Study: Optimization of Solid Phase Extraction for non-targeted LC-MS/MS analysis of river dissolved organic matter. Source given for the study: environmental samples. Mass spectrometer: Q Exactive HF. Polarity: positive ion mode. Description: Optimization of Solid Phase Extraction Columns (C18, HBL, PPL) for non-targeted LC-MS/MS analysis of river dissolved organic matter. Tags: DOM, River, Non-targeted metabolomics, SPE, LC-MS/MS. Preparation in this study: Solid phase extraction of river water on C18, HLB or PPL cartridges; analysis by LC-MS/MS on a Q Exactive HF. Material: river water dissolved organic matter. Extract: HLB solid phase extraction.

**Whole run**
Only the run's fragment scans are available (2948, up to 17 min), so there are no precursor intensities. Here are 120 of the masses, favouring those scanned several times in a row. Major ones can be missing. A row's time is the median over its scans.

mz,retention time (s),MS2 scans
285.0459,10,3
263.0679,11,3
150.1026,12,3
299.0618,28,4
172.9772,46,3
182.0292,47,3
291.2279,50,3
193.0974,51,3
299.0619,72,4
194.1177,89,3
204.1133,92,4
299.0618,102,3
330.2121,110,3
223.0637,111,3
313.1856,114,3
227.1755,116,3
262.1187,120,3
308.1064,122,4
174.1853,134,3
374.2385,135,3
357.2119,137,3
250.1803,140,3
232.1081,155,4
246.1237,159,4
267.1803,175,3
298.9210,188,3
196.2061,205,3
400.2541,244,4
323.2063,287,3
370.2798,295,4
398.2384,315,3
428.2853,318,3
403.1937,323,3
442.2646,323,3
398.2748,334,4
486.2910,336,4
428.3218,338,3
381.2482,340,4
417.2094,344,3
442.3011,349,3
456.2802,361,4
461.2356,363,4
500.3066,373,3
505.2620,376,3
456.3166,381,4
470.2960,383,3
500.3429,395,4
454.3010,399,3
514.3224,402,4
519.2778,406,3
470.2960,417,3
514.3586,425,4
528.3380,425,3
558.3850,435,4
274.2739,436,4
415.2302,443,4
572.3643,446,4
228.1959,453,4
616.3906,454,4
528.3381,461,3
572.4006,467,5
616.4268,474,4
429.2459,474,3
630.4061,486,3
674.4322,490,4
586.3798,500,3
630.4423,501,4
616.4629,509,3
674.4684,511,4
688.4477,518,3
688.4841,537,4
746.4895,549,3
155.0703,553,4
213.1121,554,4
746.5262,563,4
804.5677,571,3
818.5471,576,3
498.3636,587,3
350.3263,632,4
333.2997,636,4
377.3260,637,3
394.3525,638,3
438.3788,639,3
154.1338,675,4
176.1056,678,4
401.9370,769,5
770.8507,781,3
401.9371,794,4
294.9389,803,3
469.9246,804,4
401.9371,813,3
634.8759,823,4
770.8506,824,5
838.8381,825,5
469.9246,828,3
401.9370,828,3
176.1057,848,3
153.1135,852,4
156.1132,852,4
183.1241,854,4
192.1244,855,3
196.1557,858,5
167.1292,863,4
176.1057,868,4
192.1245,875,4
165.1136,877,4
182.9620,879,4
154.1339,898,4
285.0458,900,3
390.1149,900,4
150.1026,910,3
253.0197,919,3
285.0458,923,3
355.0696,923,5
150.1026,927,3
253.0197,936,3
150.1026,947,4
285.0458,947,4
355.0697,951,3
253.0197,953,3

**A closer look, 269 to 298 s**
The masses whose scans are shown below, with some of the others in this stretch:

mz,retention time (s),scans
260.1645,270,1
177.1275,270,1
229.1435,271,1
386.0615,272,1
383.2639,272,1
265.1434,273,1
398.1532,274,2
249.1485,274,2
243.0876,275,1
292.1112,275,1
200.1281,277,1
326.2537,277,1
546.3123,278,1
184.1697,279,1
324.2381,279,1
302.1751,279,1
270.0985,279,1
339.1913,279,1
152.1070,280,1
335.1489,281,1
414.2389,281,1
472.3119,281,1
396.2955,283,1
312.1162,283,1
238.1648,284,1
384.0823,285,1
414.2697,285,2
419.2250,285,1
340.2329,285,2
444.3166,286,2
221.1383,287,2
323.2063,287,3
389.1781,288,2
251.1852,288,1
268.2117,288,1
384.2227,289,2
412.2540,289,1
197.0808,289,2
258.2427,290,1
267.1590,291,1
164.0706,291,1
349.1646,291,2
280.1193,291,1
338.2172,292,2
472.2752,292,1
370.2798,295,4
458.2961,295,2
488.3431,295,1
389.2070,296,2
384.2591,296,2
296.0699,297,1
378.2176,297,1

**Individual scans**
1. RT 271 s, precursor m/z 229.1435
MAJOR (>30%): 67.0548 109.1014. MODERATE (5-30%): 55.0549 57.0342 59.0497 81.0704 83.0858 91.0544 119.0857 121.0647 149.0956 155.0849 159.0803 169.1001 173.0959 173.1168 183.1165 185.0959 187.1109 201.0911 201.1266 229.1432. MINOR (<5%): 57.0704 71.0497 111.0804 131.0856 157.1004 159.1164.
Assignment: C12H21O4+; most likely C12H20O4 as [M+H]+. No structure assigned.
Fragment ions: 55.0549 C4H7+ (loss of C8H14O4); 57.0342 C3H5O+ (loss of C9H16O3); 57.0704 C4H9+ (loss of C8H12O4); 59.0497 C3H7O+ (loss of C9H14O3); 67.0548 C5H7+ (loss of C7H14O4); 71.0497 C4H7O+ (loss of C8H14O3); 81.0704 C6H9+ (loss of C6H12O4); 83.0858 C6H11+ (loss of C6H10O4); 91.0544 C7H7+; 109.1014 C8H13+ (loss of C4H8O4); 111.0804 C7H11O+ (loss of C5H10O3); 119.0857 C9H11+; 121.0647 C8H9O+; 131.0856 C10H11+; 149.0956 C10H13O+; 159.0803 C11H11O+; 173.1168 C9H17O3+ (loss of C3H4O); 229.1432 C12H21O4+ (precursor)

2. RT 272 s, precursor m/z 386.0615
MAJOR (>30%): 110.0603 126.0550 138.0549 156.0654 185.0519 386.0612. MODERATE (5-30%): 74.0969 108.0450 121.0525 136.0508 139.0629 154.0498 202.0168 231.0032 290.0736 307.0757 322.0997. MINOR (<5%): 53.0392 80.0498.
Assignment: C15H14F2N3O5S+; most likely C15H13F2N3O5S as [M+H]+. No structure assigned.
Ranked candidates for C15H13F2N3O5S [M+H]+: COc1c(CS(=O)(=O)c2nc3ccc(OC(F)F)cc3[nH]2)[nH]ccc1=O (in silico), p=0.18; other, p=0.82
Fragment ions: 110.0603 C6H8NO+; 121.0525 C7H7NO+•; 126.0550 C6H8NO2+; 136.0508 C6H6N3O+; 138.0549 C7H8NO2+; 139.0629 C7H9NO2+•; 202.0168 C7H8NO4S+ (loss of C8H6F2N2O); 290.0736 C14H10F2N3O2+ (loss of CH4O3S); 322.0997 C15H14F2N3O3+ (loss of O2S); 386.0612 C15H14F2N3O5S+ (precursor)

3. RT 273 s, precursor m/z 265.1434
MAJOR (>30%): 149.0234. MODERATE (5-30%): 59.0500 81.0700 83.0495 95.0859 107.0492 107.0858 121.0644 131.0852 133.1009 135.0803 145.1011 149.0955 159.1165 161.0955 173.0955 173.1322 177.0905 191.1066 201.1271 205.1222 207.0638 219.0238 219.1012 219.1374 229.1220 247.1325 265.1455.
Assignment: C15H21O4+; most likely C15H20O4 as [M+H]+. No structure assigned.
Ranked candidates for C15H20O4 [M+H]+: CC(C(=O)O)=C1CCC2(C)CCC(=O)C(C)C2C1=O, p=0.22; other, p=0.78
Fragment ions: 59.0500 C3H7O+; 81.0700 C6H9+ (loss of C9H12O4); 83.0495 C5H7O+ (loss of C10H14O3); 95.0859 C7H11+ (loss of C8H10O4); 107.0492 C7H7O+ (loss of C8H14O3); 107.0858 C8H11+ (loss of C7H10O4); 121.0644 C8H9O+ (loss of C7H12O3); 131.0852 C10H11+ (loss of C5H10O4); 133.1009 C10H13+ (loss of C5H8O4); 135.0803 C9H11O+ (loss of C6H10O3); 145.1011 C11H13+ (loss of C4H8O4); 149.0234 C8H5O3+ (loss of C7H16O); 149.0955 C10H13O+ (loss of C5H8O3); 159.1165 C12H15+ (loss of C3H6O4); 161.0955 C11H13O+ (loss of C4H8O3); 173.0955 C12H13O+ (loss of C3H8O3); 173.1322 C13H17+ (loss of C2H4O4); 177.0905 C11H13O2+ (loss of C4H8O2); 191.1066 C12H15O2+ (loss of C3H6O2); 201.1271 C14H17O+ (loss of CH2O2 + H2O); 205.1222 C13H17O2+ (loss of C2H4O2); 219.1012 C13H15O3+ (loss of C2H6O); 219.1374 C14H19O2+ (loss of CH2O2); 229.1220 C15H17O2+ (loss of 2 H2O); 247.1325 C15H19O3+ (loss of H2O); 265.1455 C15H21O4+ (precursor)

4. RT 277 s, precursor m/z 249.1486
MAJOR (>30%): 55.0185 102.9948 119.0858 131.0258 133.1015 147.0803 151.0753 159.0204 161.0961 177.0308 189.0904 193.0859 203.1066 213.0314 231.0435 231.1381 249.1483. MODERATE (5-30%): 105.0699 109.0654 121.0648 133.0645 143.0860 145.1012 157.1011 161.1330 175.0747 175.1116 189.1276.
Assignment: C15H21O3+; most likely C15H20O3 as [M+H]+. No structure assigned.
Fragment ions: 55.0185 C3H3O+ (loss of C12H18O2); 105.0699 C8H9+ (loss of C7H12O3); 109.0654 C7H9O+ (loss of C8H12O2); 119.0858 C9H11+ (loss of C6H10O3); 121.0648 C8H9O+ (loss of C7H12O2); 133.0645 C9H9O+ (loss of C6H12O2); 133.1015 C10H13+ (loss of C5H8O3); 143.0860 C11H11+ (loss of C4H10O3); 145.1012 C11H13+ (loss of C4H8O3); 147.0803 C10H11O+ (loss of C5H10O2); 151.0753 C9H11O2+ (loss of C6H10O); 157.1011 C12H13+ (loss of C3H8O3); 161.0961 C11H13O+ (loss of C4H8O2); 161.1330 C12H17+ (loss of C3H4O3); 175.0747 C11H11O2+ (loss of C4H10O); 175.1116 C12H15O+ (loss of C3H6O2); 189.0904 C12H13O2+ (loss of C3H8O); 189.1276 C13H17O+ (loss of C2H4O2); 193.0859 C11H13O3+ (loss of C4H8); 203.1066 C13H15O2+ (loss of C2H6O); 231.1381 C15H19O2+ (loss of H2O); 249.1483 C15H21O3+ (precursor)

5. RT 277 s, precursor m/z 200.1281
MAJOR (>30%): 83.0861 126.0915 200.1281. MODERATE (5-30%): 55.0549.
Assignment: C10H18NO3+; most likely C10H17NO3 as [M+H]+. No structure assigned.
Fragment ions: 55.0549 C4H7+ (loss of C6H11NO3); 83.0861 C6H11+ (loss of C4H7NO3); 126.0915 C7H12NO+ (loss of C3H6O2); 200.1281 C10H18NO3+ (precursor)

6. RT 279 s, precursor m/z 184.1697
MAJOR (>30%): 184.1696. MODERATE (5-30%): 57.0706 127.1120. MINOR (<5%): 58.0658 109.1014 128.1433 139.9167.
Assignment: The ion is C11H22NO+.
Fragment ions: 57.0706 C4H9+ (loss of C7H13NO); 58.0658 C3H8N+ (loss of C8H14O); 109.1014 C8H13+ (loss of C3H9NO); 127.1120 C8H15O+ (loss of C3H7N); 128.1433 C8H18N+ (loss of C3H4O); 184.1696 C11H22NO+ (precursor)

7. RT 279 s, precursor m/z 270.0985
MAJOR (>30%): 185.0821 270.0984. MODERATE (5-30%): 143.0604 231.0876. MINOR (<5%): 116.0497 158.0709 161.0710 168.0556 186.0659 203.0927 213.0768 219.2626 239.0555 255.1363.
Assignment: C13H12N5O2+; most likely C13H11N5O2 as [M+H]+. No structure assigned. Likely class: Pteridines and derivatives.
Ranked candidates for C13H11N5O2 [M+H]+: Cn1c(=O)[nH]c2nc(N)c(-c3ccccc3)nc2c1=O (in silico), p=0.15; Cn1nc(-c2ccccc2)nc2c(=O)n(C)c(=O)nc1-2, p=0.06; other, p=0.79
Fragment ions: 143.0604 C9H7N2+ (loss of C4H5N3O2); 158.0709 C9H8N3+ (loss of C4H4N2O2); 161.0710 C9H9N2O+ (loss of C4H3N3O); 185.0821 C10H9N4+ (loss of C3H3NO2); 186.0659 C10H8N3O+ (loss of C3H4N2O); 203.0927 C10H11N4O+ (loss of C3HNO); 213.0768 C11H9N4O+ (loss of C2H3NO); 231.0876 C11H11N4O2+ (loss of C2HN); 270.0984 C13H12N5O2+ (precursor)

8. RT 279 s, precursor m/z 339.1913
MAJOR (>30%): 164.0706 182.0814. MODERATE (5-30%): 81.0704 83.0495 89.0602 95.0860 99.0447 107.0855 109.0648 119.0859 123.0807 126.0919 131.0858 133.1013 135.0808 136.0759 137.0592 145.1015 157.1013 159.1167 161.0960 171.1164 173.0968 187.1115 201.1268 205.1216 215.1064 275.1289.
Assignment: Best ion formula, uncertain: C17H27N2O5+.
Fragment ions: 81.0704 C6H9+; 83.0495 C5H7O+; 95.0860 C7H11+; 99.0447 C5H7O2+; 107.0855 C8H11+; 109.0648 C7H9O+; 119.0859 C9H11+; 123.0807 C8H11O+; 126.0919 C7H12NO+; 131.0858 C10H11+; 133.1013 C10H13+; 135.0808 C9H11O+; 136.0759 C8H10NO+; 137.0592 C8H9O2+; 145.1015 C11H13+ (loss of C6H14N2O5); 157.1013 C12H13+ (loss of C5H14N2O5); 159.1167 C12H15+ (loss of C5H12N2O5); 161.0960 C11H13O+ (loss of C6H14N2O4); 164.0706 C9H10NO2+ (loss of C8H17NO3); 171.1164 C13H15+ (loss of C4H12N2O5); 173.0968 C12H13O+ (loss of C5H14N2O4); 182.0814 C9H12NO3+ (loss of C8H15NO2); 187.1115 C13H15O+ (loss of C4H12N2O4); 201.1268 C14H17O+ (loss of C3H10N2O4); 215.1064 C14H15O2+; 275.1289 C16H19O4+

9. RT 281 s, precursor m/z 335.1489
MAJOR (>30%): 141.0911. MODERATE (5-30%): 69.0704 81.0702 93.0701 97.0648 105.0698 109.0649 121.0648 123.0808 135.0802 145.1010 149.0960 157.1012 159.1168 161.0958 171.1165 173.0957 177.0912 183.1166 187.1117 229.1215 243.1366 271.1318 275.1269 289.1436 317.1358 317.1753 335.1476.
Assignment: The ion is C18H23O6+.
Fragment ions: 69.0704 C5H9+; 81.0702 C6H9+; 93.0701 C7H9+; 97.0648 C6H9O+; 105.0698 C8H9+; 109.0649 C7H9O+; 121.0648 C8H9O+; 123.0808 C8H11O+; 135.0802 C9H11O+; 141.0911 C8H13O2+ (loss of C10H10O4); 145.1010 C11H13+ (loss of C7H10O6); 149.0960 C10H13O+ (loss of C8H10O5); 157.1012 C12H13+ (loss of C6H10O6); 159.1168 C12H15+ (loss of C6H8O6); 161.0958 C11H13O+ (loss of C7H10O5); 171.1165 C13H15+ (loss of C5H8O6); 173.0957 C12H13O+ (loss of C6H10O5); 177.0912 C11H13O2+ (loss of C7H10O4); 183.1166 C14H15+ (loss of C4H8O6); 187.1117 C13H15O+ (loss of C5H8O5); 289.1436 C17H21O4+ (loss of CH2O2); 335.1476 C18H23O6+ (precursor)

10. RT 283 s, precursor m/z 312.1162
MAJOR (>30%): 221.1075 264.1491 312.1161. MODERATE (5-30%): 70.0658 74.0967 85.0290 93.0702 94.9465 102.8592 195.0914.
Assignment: C17H18N3OS+; most likely C17H17N3OS as [M+H]+. No structure assigned.
Ranked candidates for C17H17N3OS [M+H]+: 6-piperazin-1-ylbenzo[b][1,4]benzothiazepine 11-oxide, O=S1c2ccccc2N=C(N2CCNCC2)c2ccccc21, p=0.59; other, p=0.41
Fragment ions: 70.0658 C4H8N+; 93.0702 C7H9+; 195.0914 C13H11N2+ (loss of C4H7NOS); 221.1075 C15H13N2+ (loss of C2H5NOS); 264.1491 C17H18N3+ (loss of OS); 312.1161 C17H18N3OS+ (precursor)

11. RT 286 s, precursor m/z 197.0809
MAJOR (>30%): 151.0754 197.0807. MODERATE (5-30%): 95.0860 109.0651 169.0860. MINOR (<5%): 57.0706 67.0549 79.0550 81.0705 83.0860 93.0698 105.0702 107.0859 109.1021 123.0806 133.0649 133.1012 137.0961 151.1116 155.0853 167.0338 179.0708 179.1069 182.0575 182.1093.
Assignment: C10H12O4, [M+H]+: Cantharidin or an isomer (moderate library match). CC12C(=O)OC(=O)C1(C)C1CCC2O1.
Fragment ions: 67.0549 C5H7+ (loss of C5H6O4); 79.0550 C6H7+ (loss of C4H6O4); 81.0705 C6H9+ (loss of C4H4O4); 93.0698 C7H9+ (loss of C3H4O4); 95.0860 C7H11+ (loss of C3H2O4); 105.0702 C8H9+ (loss of C2H4O4); 107.0859 C8H11+ (loss of C2H2O4); 109.0651 C7H9O+ (loss of C3H4O3); 123.0806 C8H11O+ (loss of C2H2O3); 133.0649 C9H9O+ (loss of CH2O2 + H2O); 151.0754 C9H11O2+ (loss of CH2O2); 169.0860 C9H13O3+ (loss of CO); 179.0708 C10H11O3+ (loss of H2O); 197.0807 C10H13O4+ (precursor)

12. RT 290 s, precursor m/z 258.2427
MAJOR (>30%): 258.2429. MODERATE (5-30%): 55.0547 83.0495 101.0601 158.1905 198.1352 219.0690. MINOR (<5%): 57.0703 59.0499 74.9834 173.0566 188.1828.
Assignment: C15H32NO2+; most likely C15H32NO2 as [M]+. No structure assigned.
Ranked candidates for C15H32NO2 [M]+: CCCCCCCC[N+](C)(C)CCCCC(=O)O (in silico), p=0.20; other, p=0.80
Fragment ions: 55.0547 C4H7+; 57.0703 C4H9+; 59.0499 C3H7O+ (loss of C12H25NO); 83.0495 C5H7O+; 101.0601 C5H9O2+ (loss of C10H23N); 158.1905 C10H24N+ (loss of C5H8O2); 258.2429 C15H32NO2+ (precursor)

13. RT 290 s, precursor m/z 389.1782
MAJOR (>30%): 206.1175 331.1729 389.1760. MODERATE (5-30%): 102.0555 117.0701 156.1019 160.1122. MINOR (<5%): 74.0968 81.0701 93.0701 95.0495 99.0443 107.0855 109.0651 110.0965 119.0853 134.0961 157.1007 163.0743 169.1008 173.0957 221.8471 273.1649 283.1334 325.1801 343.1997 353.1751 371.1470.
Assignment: Low-mass fragments fit 160.1122 C11H14N+, 156.1019 C8H14NO2+, 119.0853 C9H11+, 117.0701 C9H9+, 110.0965 C7H12N+, 109.0651 C7H9O+, 107.0855 C8H11+, 102.0555 C4H8NO2+, 95.0495 C6H7O+. Formula: undetermined. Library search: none.

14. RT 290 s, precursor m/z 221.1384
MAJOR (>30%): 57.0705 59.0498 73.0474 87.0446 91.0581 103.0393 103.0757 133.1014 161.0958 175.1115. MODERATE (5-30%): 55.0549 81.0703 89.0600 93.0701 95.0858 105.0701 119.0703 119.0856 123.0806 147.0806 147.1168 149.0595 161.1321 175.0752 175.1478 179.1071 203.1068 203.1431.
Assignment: C10H21O5+; most likely C10H20O5 as [M+H]+. No structure assigned.
Fragment ions: 55.0549 C4H7+ (loss of C6H14O5); 57.0705 C4H9+ (loss of C6H12O5); 59.0498 C3H7O+ (loss of C7H14O4); 81.0703 C6H9+; 87.0446 C4H7O2+ (loss of C6H14O3); 89.0600 C4H9O2+ (loss of C6H12O3); 93.0701 C7H9+; 95.0858 C7H11+; 103.0393 C4H7O3+ (loss of C6H14O2); 103.0757 C5H11O2+ (loss of C5H10O3); 105.0701 C8H9+; 119.0703 C5H11O3+ (loss of C5H10O2); 119.0856 C9H11+; 123.0806 C8H11O+

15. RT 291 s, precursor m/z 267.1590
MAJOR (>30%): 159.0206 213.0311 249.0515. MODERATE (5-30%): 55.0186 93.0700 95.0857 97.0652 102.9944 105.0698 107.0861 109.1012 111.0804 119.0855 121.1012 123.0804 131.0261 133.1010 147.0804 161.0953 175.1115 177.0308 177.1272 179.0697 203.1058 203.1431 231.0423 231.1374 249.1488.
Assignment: The ion is C15H23O4+. Some main peaks are unassigned, so the spectrum may be mixed.

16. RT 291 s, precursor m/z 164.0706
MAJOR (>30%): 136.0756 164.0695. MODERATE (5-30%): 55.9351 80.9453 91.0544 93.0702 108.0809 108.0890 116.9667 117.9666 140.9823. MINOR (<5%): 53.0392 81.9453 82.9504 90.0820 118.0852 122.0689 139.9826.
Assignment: The ion is C9H10NO2+.
Fragment ions: 91.0544 C7H7+ (loss of C2H3NO2); 93.0702 C7H9+ (loss of C2HNO2); 108.0809 C7H10N+ (loss of C2O2); 136.0756 C8H10NO+ (loss of CO); 164.0695 C9H10NO2+ (precursor)

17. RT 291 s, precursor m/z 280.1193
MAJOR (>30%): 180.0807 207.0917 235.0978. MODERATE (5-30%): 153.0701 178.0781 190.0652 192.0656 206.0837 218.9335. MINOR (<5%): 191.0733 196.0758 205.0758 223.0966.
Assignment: Tentatively N-[[4-[2-(2H-tetrazol-5-yl)phenyl]phenyl]methyl]formamide, O=CNCc1ccc(-c2ccccc2-c2nn[nH]n2)cc1 (C15H13N5O, [M+H]+).
Ranked candidates for C15H13N5O [M+H]+: N-[[4-[2-(2H-tetrazol-5-yl)phenyl]phenyl]methyl]formamide, O=CNCc1ccc(-c2ccccc2-c2nn[nH]n2)cc1, p=0.63; other, p=0.37
Fragment ions: 153.0701 C12H9+ (loss of C3H5N5O); 180.0807 C13H10N+ (loss of C2H4N4O); 205.0758 C14H9N2+ (loss of CH5N3O); 206.0837 C14H10N2+•; 207.0917 C14H11N2+ (loss of CH3N3O); 235.0978 C14H11N4+ (loss of CH3NO)

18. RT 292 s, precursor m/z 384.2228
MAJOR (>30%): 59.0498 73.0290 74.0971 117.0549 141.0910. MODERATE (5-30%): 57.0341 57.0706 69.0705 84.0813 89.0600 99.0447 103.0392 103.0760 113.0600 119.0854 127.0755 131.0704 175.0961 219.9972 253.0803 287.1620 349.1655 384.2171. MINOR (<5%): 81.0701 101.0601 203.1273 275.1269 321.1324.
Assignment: Best ion formula, uncertain: C16H34NO9+.
Fragment ions: 57.0341 C3H5O+; 57.0706 C4H9+; 59.0498 C3H7O+; 69.0705 C5H9+; 73.0290 C3H5O2+; 81.0701 C6H9+; 89.0600 C4H9O2+; 99.0447 C5H7O2+; 101.0601 C5H9O2+; 103.0392 C4H7O3+; 103.0760 C5H11O2+; 113.0600 C6H9O2+; 117.0549 C5H9O3+; 119.0854 C9H11+; 127.0755 C7H11O2+; 131.0704 C6H11O3+; 141.0910 C8H13O2+; 175.0961 C8H15O4+; 203.1273 C10H19O4+ (loss of C6H15NO5)

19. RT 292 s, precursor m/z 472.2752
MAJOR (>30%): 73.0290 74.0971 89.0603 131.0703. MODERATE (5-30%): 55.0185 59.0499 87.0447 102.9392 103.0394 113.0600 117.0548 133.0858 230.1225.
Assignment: Best ion formula, uncertain: C20H42NO11+.
Fragment ions: 55.0185 C3H3O+; 59.0499 C3H7O+; 73.0290 C3H5O2+; 87.0447 C4H7O2+; 89.0603 C4H9O2+; 103.0394 C4H7O3+; 113.0600 C6H9O2+; 117.0548 C5H9O3+; 131.0703 C6H11O3+; 133.0858 C6H13O3+

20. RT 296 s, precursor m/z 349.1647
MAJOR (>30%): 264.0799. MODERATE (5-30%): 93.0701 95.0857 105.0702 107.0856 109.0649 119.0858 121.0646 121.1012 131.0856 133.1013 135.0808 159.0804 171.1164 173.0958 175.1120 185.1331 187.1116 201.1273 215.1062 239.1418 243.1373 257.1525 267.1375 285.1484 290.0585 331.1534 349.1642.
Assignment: C19H25O6+; most likely C19H24O6 as [M+H]+. No structure assigned.
Fragment ions: 93.0701 C7H9+; 95.0857 C7H11+; 105.0702 C8H9+; 107.0856 C8H11+; 109.0649 C7H9O+; 119.0858 C9H11+; 121.0646 C8H9O+; 121.1012 C9H13+; 131.0856 C10H11+; 133.1013 C10H13+; 135.0808 C9H11O+; 159.0804 C11H11O+ (loss of C8H14O5); 171.1164 C13H15+ (loss of C6H10O6); 173.0958 C12H13O+ (loss of C7H12O5); 175.1120 C12H15O+ (loss of C7H10O5); 185.1331 C14H17+ (loss of C5H8O6); 187.1116 C13H15O+ (loss of C6H10O5); 201.1273 C14H17O+ (loss of C5H8O5); 215.1062 C14H15O2+ (loss of C5H10O4); 267.1375 C18H19O2+; 285.1484 C18H21O3+ (loss of CH2O2 + H2O); 349.1642 C19H25O6+ (precursor)

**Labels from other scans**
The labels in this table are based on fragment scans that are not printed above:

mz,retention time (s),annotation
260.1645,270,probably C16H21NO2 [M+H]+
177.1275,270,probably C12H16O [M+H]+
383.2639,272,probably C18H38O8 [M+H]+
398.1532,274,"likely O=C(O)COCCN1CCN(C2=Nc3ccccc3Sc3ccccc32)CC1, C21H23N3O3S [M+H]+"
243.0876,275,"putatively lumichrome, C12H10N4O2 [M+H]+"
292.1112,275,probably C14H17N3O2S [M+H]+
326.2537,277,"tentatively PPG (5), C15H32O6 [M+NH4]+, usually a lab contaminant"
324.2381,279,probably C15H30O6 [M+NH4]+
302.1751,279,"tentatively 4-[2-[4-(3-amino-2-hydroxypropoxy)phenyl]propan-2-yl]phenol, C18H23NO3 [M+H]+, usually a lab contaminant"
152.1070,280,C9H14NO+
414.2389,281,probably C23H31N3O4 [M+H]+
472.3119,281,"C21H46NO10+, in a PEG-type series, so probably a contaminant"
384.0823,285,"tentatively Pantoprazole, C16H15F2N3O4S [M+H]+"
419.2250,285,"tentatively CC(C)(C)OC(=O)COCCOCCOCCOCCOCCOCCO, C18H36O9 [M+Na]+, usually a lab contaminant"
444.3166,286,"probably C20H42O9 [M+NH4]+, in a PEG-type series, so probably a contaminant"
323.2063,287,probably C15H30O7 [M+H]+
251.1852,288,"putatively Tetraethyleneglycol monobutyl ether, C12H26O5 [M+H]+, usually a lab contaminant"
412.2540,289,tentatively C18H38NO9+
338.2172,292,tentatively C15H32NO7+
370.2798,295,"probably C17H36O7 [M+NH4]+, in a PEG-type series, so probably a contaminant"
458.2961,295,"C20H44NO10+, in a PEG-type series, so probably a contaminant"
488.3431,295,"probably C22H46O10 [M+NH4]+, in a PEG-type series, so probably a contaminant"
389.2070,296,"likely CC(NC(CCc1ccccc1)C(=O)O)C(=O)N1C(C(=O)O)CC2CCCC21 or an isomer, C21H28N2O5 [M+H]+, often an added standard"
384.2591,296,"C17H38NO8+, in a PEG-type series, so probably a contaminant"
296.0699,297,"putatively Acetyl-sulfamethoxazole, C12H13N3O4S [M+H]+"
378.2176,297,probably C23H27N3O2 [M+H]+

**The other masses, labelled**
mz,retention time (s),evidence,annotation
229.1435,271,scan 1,probably C12H20O4 [M+H]+
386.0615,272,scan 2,probably C15H13F2N3O5S [M+H]+
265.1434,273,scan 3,probably C15H20O4 [M+H]+
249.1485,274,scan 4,probably C15H20O3 [M+H]+
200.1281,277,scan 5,probably C10H17NO3 [M+H]+
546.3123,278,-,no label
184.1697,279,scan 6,C11H22NO+
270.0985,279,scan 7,probably C13H11N5O2 [M+H]+
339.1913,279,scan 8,tentatively C17H27N2O5+
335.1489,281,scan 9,C18H23O6+
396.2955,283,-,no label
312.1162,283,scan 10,probably C17H17N3OS [M+H]+
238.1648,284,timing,probably [M+NH4]+ of the molecule that gives 221.1383 (C10H20O5)
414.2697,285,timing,"probably [M+NH4]+ of the molecule that gives 419.2250 (tentatively CC(C)(C)OC(=O)COCCOCCOCCOCCOCCOCCO), usually a lab contaminant"
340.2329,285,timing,probably [M+NH4]+ of the molecule that gives 323.2063 (C15H30O7)
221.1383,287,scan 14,probably C10H20O5 [M+H]+
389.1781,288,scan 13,no label
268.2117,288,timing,"probably [M+NH4]+ of the molecule that gives 251.1852 (putatively Tetraethyleneglycol monobutyl ether), usually a lab contaminant"
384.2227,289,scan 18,tentatively C16H34NO9+
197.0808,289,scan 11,"tentatively Cantharidin or an isomer, C10H12O4 [M+H]+"
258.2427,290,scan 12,probably C15H32NO2 [M]+
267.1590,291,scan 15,probably C15H23O4+ (the spectrum may be mixed)
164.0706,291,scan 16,C9H10NO2+
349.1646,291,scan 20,probably C19H24O6 [M+H]+
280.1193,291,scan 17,"tentatively N-[[4-[2-(2H-tetrazol-5-yl)phenyl]phenyl]methyl]formamide, C15H13N5O [M+H]+"
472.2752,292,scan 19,tentatively C20H42NO11+

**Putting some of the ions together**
- At 285 s, 2 masses probably come from one molecule, tentatively CC(C)(C)OC(=O)COCCOCCOCCOCCOCCOCCO (C18H36O9), usually a lab contaminant: 419.2250 [M+Na]+ and 414.2697 [M+NH4]+.
- At 287 s, 2 masses probably come from one molecule, C10H20O5: 221.1383 [M+H]+ and 238.1648 [M+NH4]+.
- At 287 s, 2 masses probably come from one molecule, C15H30O7: 323.2063 [M+H]+ and 340.2329 [M+NH4]+.
- At 288 s, 2 masses probably come from one molecule, putatively Tetraethyleneglycol monobutyl ether (C12H26O5), usually a lab contaminant: 251.1852 [M+H]+ and 268.2117 [M+NH4]+.